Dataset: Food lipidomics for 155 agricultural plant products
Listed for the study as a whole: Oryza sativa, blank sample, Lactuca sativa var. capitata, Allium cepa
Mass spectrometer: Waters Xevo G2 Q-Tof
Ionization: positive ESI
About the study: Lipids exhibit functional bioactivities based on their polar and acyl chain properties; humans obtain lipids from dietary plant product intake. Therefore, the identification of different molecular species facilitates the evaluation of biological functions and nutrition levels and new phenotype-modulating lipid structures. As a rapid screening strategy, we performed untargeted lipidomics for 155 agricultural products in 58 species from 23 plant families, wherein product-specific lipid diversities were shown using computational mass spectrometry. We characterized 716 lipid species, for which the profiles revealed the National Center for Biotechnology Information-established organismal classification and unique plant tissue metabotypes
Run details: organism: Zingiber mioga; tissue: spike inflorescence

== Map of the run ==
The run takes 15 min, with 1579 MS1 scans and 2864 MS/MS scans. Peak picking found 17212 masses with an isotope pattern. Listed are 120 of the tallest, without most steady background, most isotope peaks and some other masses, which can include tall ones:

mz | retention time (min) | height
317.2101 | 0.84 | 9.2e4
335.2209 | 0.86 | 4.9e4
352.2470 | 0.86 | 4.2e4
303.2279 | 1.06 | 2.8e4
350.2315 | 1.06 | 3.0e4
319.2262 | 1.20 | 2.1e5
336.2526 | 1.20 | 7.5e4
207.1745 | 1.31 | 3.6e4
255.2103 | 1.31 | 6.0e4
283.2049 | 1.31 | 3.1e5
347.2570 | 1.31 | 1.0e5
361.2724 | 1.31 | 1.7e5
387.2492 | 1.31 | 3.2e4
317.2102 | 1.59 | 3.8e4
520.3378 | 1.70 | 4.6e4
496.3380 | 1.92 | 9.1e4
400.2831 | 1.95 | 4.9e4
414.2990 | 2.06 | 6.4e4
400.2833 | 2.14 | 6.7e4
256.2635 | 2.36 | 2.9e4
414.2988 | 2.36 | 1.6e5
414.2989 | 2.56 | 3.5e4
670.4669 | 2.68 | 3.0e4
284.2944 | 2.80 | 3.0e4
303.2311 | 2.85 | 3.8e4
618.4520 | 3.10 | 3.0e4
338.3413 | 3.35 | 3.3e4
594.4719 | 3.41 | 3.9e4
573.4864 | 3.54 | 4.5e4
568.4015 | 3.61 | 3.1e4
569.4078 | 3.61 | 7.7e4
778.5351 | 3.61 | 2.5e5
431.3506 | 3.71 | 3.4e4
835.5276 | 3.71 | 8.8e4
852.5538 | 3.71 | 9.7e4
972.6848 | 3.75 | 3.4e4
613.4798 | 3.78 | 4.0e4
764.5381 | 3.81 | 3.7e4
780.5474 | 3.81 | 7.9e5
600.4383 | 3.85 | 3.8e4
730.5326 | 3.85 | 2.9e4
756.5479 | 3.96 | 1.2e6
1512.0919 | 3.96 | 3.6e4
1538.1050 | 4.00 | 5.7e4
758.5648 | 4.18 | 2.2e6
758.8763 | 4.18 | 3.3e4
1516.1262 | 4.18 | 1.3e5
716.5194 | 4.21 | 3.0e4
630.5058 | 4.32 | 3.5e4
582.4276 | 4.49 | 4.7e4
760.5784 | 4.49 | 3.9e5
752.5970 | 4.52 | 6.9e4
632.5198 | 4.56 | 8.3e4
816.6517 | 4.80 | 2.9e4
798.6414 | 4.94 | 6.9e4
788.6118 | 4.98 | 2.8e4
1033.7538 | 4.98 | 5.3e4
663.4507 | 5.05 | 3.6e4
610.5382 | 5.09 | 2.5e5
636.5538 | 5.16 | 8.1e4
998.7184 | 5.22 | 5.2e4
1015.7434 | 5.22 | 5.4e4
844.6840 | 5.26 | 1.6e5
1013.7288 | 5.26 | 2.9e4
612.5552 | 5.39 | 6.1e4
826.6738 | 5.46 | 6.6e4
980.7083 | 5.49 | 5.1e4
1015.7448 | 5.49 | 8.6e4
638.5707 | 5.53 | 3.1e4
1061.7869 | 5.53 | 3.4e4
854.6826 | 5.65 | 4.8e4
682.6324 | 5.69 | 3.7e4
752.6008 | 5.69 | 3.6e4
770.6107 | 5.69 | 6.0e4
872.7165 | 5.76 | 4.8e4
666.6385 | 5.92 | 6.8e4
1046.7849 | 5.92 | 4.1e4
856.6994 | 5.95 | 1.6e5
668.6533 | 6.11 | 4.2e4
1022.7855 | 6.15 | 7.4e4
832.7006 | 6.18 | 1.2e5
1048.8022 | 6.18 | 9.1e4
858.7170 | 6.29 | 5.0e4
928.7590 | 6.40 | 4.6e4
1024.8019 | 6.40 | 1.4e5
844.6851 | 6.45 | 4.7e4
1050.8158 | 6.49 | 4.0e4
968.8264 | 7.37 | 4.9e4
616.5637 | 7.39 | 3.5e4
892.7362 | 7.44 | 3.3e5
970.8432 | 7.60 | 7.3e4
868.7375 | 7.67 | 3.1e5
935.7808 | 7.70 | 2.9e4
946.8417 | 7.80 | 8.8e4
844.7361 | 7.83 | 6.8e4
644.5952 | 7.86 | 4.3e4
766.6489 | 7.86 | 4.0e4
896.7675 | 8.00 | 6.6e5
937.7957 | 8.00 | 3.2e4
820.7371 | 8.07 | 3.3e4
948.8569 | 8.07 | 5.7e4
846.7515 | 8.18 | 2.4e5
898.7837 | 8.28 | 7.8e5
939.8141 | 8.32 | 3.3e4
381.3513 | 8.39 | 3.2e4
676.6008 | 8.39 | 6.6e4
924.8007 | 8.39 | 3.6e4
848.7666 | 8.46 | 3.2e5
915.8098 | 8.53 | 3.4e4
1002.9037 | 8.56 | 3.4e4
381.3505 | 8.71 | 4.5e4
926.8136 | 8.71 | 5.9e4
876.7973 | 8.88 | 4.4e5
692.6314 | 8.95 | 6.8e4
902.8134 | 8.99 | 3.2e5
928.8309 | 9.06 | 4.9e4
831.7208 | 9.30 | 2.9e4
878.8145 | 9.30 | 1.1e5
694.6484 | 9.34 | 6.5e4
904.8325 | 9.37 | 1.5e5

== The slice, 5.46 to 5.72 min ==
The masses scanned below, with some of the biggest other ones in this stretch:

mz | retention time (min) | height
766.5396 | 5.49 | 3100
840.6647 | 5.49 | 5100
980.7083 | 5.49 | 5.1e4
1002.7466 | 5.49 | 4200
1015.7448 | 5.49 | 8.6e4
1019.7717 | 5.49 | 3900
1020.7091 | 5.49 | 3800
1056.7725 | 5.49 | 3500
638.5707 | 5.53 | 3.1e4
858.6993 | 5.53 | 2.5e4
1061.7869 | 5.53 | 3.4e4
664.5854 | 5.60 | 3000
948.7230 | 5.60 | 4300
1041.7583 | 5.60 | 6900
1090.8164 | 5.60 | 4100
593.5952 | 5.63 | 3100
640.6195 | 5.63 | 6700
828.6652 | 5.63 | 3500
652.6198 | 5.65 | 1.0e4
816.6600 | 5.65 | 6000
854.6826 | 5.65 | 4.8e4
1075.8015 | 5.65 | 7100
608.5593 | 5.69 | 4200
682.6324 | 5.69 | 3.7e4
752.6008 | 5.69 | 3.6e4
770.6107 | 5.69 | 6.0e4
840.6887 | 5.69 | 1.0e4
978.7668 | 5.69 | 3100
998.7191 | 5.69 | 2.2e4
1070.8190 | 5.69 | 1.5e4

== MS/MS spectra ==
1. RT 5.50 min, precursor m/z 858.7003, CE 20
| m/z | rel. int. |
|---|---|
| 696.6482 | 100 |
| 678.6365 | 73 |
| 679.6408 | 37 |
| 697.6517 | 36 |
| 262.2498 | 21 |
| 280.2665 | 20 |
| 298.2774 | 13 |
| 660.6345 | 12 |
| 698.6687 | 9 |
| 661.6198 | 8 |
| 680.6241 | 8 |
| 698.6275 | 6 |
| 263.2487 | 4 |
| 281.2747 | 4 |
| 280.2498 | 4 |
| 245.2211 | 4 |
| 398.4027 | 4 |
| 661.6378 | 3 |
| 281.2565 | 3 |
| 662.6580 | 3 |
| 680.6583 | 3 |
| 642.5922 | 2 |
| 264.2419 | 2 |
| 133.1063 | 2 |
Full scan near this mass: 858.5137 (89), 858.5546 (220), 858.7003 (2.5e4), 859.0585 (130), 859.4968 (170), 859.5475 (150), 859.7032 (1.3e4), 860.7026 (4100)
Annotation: Ion C49H96NO10+, likely [M+H]+ of C49H95NO10; structure open. Estimated probability 0.96. Likely class: Sphingolipids.
Peak formulas, by exact mass: 678.6365 C43H84NO4+ | 679.6408 C47H83O2+ | 696.6482 C43H86NO5+ | 698.6275 C42H84NO6+ | 698.6687 C43H88NO5+

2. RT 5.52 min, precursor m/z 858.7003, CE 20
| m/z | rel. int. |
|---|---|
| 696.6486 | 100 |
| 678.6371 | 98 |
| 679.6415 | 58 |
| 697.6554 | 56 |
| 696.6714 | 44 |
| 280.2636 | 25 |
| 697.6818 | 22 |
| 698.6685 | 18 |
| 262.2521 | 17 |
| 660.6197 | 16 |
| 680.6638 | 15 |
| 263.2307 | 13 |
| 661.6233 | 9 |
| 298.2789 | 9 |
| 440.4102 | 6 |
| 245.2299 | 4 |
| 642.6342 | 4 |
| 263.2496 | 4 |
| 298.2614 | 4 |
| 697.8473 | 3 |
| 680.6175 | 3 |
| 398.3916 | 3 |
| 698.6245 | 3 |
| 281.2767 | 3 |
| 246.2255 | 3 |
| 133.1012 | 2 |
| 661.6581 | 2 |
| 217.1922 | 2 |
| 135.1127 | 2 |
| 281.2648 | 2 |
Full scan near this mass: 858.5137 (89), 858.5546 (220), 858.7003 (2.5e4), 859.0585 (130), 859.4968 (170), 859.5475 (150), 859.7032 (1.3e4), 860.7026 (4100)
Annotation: Ion C49H96NO10+, likely [M+H]+ of C49H95NO10; structure open. Estimated probability 0.94.
Peak formulas, by exact mass: 262.2521 C18H32N+ | 280.2636 C18H34NO+ | 440.4102 C27H54NO3+ | 660.6197 C47H80O+• | 678.6371 C43H84NO4+ | 679.6415 C47H83O2+ | 696.6486 C43H86NO5+ | 697.6818 C48H89O2+ | 698.6685 C43H88NO5+

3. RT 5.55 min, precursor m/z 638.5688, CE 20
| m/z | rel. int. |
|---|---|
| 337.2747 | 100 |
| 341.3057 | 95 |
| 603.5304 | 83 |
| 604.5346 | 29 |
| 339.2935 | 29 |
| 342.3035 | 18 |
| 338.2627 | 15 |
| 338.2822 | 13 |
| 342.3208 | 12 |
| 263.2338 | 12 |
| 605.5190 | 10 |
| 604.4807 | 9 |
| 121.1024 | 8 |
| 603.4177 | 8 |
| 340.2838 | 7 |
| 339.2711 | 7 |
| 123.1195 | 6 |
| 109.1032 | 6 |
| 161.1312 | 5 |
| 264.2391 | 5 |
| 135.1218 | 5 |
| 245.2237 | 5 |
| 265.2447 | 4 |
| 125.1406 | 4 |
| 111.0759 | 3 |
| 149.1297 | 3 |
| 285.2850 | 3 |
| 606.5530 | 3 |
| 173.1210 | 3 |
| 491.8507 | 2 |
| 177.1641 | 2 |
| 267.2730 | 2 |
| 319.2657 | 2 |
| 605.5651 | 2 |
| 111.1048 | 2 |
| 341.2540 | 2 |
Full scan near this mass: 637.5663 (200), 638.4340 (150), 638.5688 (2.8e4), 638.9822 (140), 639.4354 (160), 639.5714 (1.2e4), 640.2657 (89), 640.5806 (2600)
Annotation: The ion is C39H76NO5+. This scan alone may not settle the call. Estimated probability 0.97.
Peak formulas, by exact mass: 337.2747 C21H37O3+ | 339.2935 C24H37N+• | 340.2838 C20H38NO3+ | 341.3057 C21H41O3+

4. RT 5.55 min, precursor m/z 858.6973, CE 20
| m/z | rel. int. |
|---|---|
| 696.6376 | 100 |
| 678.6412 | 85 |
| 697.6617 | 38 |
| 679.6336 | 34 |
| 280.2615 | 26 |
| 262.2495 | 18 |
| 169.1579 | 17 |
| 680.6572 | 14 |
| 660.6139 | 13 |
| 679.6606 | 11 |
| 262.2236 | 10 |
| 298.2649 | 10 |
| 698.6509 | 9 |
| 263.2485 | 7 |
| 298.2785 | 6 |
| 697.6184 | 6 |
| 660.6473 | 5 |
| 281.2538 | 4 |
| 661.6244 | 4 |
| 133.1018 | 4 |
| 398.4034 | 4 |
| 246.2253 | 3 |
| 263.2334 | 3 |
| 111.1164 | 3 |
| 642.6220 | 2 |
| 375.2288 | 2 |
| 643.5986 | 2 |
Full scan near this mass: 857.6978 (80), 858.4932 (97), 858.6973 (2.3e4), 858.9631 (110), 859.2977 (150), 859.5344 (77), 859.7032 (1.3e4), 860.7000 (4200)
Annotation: Ion C49H96NO10+, likely [M+H]+ of C49H95NO10; structure open. Estimated probability 0.92. Likely class: Sphingolipids. This scan alone may not settle the call.
Peak formulas, by exact mass: 169.1579 C11H21O+ | 298.2649 C22H34+• | 660.6139 C39H82NO6+ | 660.6473 C47H82N+ | 678.6412 C43H84NO4+ | 679.6606 C44H87O4+ | 680.6572 C43H86NO4+ | 696.6376 C47H84O3+•

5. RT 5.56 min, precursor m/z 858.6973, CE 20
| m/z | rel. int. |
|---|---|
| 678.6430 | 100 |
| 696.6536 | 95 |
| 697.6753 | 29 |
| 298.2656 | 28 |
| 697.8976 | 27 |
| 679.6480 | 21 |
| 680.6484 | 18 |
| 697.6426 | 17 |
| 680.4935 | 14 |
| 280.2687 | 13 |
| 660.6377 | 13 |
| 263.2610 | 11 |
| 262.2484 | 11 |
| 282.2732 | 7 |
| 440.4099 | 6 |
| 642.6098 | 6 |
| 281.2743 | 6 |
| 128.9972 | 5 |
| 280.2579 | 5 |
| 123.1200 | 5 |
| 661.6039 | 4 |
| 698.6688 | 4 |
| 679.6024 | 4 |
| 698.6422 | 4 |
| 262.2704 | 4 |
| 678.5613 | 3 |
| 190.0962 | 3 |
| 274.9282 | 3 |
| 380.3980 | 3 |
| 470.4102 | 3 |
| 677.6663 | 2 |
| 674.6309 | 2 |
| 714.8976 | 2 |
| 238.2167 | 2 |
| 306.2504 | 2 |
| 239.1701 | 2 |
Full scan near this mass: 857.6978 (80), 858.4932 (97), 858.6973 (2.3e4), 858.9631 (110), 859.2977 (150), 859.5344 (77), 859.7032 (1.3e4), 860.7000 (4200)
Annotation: Ion C49H96NO10+, likely [M+H]+ of C49H95NO10; structure open. Estimated probability 0.90.
Peak formulas, by exact mass: 298.2656 C22H34+• | 440.4099 C27H54NO3+ | 678.6430 C43H84NO4+ | 679.6024 C46H79O3+ | 680.6484 C47H84O2+• | 696.6536 C43H86NO5+ | 697.6753 C47H87NO2+• | 698.6688 C43H88NO5+

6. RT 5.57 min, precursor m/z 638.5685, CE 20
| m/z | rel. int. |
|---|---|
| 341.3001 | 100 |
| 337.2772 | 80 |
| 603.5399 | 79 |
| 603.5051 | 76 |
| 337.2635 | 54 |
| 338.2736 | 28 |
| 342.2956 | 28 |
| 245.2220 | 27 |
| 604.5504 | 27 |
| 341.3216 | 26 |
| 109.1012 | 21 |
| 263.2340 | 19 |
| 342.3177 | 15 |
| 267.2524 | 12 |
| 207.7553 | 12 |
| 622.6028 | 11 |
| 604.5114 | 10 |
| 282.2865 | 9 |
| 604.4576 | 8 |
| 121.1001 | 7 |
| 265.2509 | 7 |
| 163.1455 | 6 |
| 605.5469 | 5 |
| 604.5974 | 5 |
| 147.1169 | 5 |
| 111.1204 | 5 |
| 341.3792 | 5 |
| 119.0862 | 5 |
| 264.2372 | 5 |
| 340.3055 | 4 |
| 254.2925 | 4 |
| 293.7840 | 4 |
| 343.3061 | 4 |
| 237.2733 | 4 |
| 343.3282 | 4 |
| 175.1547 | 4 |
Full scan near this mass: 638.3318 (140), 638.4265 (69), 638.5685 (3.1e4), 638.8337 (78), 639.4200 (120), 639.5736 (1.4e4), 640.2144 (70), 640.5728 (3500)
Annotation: The ion is C39H76NO5+. Much of the strong signal is not assigned to this ion.

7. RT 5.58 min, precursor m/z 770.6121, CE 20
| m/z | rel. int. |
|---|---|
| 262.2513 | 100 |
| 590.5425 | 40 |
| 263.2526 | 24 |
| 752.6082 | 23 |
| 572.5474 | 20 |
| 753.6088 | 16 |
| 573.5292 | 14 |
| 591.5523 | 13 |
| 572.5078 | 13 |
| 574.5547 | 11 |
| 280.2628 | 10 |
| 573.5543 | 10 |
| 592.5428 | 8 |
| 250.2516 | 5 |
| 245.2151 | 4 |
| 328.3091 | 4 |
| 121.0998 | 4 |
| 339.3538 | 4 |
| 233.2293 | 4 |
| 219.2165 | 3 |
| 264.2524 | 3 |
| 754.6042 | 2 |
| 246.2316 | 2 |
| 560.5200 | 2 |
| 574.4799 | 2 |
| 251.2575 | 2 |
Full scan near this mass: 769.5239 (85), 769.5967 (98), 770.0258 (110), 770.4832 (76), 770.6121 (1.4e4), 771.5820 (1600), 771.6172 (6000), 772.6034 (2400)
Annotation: Ion formula probably C44H84NO9+. This ion alone may not settle the call.

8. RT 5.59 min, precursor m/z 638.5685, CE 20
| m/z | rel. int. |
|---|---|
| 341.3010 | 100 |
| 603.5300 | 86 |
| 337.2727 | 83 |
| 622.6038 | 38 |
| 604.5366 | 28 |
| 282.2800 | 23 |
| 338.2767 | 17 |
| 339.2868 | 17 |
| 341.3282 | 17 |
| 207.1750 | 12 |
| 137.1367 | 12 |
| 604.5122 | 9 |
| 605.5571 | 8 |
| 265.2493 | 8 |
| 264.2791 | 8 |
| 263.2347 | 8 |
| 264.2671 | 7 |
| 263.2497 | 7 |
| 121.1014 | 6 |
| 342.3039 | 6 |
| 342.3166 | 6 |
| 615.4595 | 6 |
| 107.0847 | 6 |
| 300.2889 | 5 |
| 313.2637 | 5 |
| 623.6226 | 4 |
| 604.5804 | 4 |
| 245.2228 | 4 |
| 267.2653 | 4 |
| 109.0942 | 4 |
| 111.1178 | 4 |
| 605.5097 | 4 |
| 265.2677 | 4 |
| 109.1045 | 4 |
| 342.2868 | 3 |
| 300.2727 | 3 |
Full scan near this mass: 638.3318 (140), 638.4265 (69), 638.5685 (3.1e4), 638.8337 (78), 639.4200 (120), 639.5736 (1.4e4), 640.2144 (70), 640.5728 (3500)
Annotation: The ion is C39H76NO5+. This scan alone may not settle the call.

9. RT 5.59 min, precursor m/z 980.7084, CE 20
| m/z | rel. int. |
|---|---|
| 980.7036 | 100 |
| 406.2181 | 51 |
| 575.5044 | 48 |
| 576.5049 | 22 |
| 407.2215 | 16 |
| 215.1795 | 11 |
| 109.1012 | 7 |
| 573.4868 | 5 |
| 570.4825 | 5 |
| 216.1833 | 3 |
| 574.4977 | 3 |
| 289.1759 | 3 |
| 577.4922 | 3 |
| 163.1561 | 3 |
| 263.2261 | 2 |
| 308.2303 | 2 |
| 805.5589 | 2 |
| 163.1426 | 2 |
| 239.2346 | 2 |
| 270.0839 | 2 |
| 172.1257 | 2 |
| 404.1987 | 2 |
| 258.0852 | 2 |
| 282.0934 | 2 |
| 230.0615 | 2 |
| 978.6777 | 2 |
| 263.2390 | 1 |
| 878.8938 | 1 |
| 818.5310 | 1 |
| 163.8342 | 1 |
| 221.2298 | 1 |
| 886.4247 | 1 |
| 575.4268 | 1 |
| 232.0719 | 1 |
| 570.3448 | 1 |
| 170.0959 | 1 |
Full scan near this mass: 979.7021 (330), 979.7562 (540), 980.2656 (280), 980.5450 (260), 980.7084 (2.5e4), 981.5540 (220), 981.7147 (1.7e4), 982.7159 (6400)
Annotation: Small ions: 163.1561 C6H19N4O+, 109.1012 C8H13+. No confident formula. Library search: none.

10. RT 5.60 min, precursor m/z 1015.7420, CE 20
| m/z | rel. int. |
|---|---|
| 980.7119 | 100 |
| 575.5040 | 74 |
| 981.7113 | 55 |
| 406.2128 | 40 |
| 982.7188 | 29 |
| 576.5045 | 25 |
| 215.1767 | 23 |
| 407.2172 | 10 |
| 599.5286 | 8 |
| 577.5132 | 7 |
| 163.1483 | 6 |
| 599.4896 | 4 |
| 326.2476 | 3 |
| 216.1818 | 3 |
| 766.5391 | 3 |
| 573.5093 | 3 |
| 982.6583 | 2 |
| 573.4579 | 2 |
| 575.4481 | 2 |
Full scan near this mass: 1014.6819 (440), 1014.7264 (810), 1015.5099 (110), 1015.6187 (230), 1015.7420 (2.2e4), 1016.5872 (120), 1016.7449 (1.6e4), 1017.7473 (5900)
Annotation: Precursor loses H2O + NH3 to 980.7119. Small ions: 163.1483 C12H19+. No confident formula. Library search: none.

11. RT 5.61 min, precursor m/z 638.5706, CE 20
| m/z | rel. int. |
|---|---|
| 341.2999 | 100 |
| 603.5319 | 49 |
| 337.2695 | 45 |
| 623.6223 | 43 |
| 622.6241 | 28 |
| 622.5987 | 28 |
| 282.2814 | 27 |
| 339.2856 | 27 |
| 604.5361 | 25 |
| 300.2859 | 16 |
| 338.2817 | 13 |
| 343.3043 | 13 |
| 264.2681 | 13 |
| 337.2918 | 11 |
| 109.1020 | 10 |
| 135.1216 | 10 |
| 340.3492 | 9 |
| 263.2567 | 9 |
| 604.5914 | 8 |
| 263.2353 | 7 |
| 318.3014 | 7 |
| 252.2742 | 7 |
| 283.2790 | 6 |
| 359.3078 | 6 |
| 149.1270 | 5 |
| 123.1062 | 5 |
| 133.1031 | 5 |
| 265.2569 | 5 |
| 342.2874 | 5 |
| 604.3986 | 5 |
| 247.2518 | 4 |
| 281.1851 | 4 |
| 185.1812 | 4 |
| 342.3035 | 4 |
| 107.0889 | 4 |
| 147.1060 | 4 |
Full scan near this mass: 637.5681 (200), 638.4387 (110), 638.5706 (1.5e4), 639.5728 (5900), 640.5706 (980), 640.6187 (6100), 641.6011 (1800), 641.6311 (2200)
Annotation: The ion is C39H76NO5+. Much of the strong signal is not assigned to this ion.

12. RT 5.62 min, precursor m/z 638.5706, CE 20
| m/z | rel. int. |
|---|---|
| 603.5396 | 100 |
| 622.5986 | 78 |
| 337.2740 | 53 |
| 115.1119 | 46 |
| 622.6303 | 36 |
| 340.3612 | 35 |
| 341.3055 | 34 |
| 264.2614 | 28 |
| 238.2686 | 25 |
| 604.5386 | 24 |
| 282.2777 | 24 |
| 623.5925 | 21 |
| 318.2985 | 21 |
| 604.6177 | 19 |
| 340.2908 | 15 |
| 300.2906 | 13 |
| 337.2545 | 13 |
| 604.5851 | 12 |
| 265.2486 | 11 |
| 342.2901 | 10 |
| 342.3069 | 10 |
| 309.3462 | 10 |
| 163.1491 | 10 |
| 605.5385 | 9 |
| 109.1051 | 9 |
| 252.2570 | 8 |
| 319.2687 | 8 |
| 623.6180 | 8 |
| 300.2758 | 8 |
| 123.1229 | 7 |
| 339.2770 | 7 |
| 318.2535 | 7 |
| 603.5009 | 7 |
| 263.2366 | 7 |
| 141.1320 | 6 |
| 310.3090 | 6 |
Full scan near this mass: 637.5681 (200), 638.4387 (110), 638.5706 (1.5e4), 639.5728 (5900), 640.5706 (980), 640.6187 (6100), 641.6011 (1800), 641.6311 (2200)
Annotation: The ion is C39H76NO5+.

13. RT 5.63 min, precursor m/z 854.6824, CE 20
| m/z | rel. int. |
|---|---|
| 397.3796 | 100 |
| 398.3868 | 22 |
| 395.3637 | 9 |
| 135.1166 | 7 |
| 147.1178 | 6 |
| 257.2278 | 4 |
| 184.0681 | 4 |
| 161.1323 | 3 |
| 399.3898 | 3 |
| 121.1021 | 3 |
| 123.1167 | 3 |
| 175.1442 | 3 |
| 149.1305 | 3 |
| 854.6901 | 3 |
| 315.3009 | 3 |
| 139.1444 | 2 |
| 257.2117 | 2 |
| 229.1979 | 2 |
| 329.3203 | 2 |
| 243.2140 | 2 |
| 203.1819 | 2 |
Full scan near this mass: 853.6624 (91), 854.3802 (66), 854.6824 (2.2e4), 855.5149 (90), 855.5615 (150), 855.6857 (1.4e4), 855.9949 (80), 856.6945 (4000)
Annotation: The ion is C53H92NO7+. This scan alone may not settle the call.

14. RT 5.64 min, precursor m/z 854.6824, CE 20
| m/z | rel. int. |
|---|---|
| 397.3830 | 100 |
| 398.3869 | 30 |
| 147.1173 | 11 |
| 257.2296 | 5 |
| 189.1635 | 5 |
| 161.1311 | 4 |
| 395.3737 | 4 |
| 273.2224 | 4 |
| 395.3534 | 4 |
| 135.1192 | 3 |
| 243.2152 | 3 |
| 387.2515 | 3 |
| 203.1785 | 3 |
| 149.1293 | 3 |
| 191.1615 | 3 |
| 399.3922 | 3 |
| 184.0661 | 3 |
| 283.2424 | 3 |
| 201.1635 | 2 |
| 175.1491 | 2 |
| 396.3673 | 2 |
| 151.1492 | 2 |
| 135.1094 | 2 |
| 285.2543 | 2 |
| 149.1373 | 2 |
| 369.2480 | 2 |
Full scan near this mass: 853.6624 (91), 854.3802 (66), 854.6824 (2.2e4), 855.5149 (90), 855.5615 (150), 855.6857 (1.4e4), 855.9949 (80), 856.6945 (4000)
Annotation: Ion C53H92NO7+, likely [M+NH4]+ of C53H88O7; structure open. Estimated probability 0.92.
Chance of each structure for C53H88O7 [M+NH4]+: CCCCCC=CCC=CCC=CCCCCC(=O)OCC1OC(OC2CCC3(C)C(=CCC4C3CCC3(C)C(C(C)CCC(CC)C(C)C)CCC43)C2)C(O)C(O)C1O (in silico) (0.15) | something else (0.85)
Peak formulas, by exact mass: 147.1173 C11H15+ | 189.1635 C14H21+ | 397.3830 C29H49+

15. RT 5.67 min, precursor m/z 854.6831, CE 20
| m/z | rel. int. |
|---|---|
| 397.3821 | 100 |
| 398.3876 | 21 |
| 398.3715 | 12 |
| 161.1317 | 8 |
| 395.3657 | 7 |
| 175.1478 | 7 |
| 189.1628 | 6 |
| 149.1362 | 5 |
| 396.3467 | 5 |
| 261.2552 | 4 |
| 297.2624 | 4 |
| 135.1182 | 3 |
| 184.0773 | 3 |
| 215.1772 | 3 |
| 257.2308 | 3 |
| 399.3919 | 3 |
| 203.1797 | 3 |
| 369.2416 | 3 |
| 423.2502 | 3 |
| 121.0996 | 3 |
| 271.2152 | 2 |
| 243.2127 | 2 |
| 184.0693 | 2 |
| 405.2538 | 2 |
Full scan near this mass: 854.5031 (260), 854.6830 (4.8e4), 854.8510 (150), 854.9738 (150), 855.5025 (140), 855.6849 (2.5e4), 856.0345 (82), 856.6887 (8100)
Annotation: CCC=CCC=CCC=CCCCCCCCC(=O)OCC1OC(OC2CCC3(C)C(=CCC4C3CCC3(C)C(C(C)CCC(CC)C(C)C)CCC43)C2)C(O)C(O)C1O or a close isomer (C53H88O7, [M+NH4]+). Estimated probability 0.93. Likely class: Steroids and steroid derivatives. This scan alone may not settle the call.
Chance of each structure for C53H88O7 [M+NH4]+: CCC=CCC=CCC=CCCCCCCCC(=O)OCC1OC(OC2CCC3(C)C(=CCC4C3CCC3(C)C(C(C)CCC(CC)C(C)C)CCC43)C2)C(O)C(O)C1O (0.24) | something else (0.76)
Peak formulas, by exact mass: 161.1317 C12H17+ | 175.1478 C13H19+ | 189.1628 C14H21+ | 395.3657 C29H47+ | 396.3467 C24H46NO3+ | 397.3821 C29H49+

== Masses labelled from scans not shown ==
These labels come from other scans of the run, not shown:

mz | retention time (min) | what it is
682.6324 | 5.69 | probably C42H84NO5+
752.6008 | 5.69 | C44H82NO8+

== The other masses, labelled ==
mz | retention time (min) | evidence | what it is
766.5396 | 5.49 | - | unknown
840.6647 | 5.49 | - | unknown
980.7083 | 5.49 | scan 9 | unknown
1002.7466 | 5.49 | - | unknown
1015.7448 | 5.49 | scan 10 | unknown
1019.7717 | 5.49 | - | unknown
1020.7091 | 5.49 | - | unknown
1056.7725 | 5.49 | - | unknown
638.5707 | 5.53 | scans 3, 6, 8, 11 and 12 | probably C39H76NO5+
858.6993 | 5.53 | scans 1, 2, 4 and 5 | probably C49H95NO10 [M+H]+
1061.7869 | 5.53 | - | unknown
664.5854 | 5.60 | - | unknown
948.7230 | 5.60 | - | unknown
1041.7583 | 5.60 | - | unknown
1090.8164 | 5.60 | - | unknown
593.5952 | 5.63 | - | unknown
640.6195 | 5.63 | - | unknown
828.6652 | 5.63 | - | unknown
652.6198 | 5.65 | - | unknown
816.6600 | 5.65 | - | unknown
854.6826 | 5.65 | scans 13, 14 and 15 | likely CCC=CCC=CCC=CCCCCCCCC(=O)OCC1OC(OC2CCC3(C)C(=CCC4C3CCC3(C)C(C(C)CCC(CC)C(C)C)CCC43)C2)C(O)C(O)C1O or an isomer, C53H88O7 [M+NH4]+
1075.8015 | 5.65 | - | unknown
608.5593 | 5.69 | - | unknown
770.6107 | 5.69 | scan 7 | tentatively C44H84NO9+
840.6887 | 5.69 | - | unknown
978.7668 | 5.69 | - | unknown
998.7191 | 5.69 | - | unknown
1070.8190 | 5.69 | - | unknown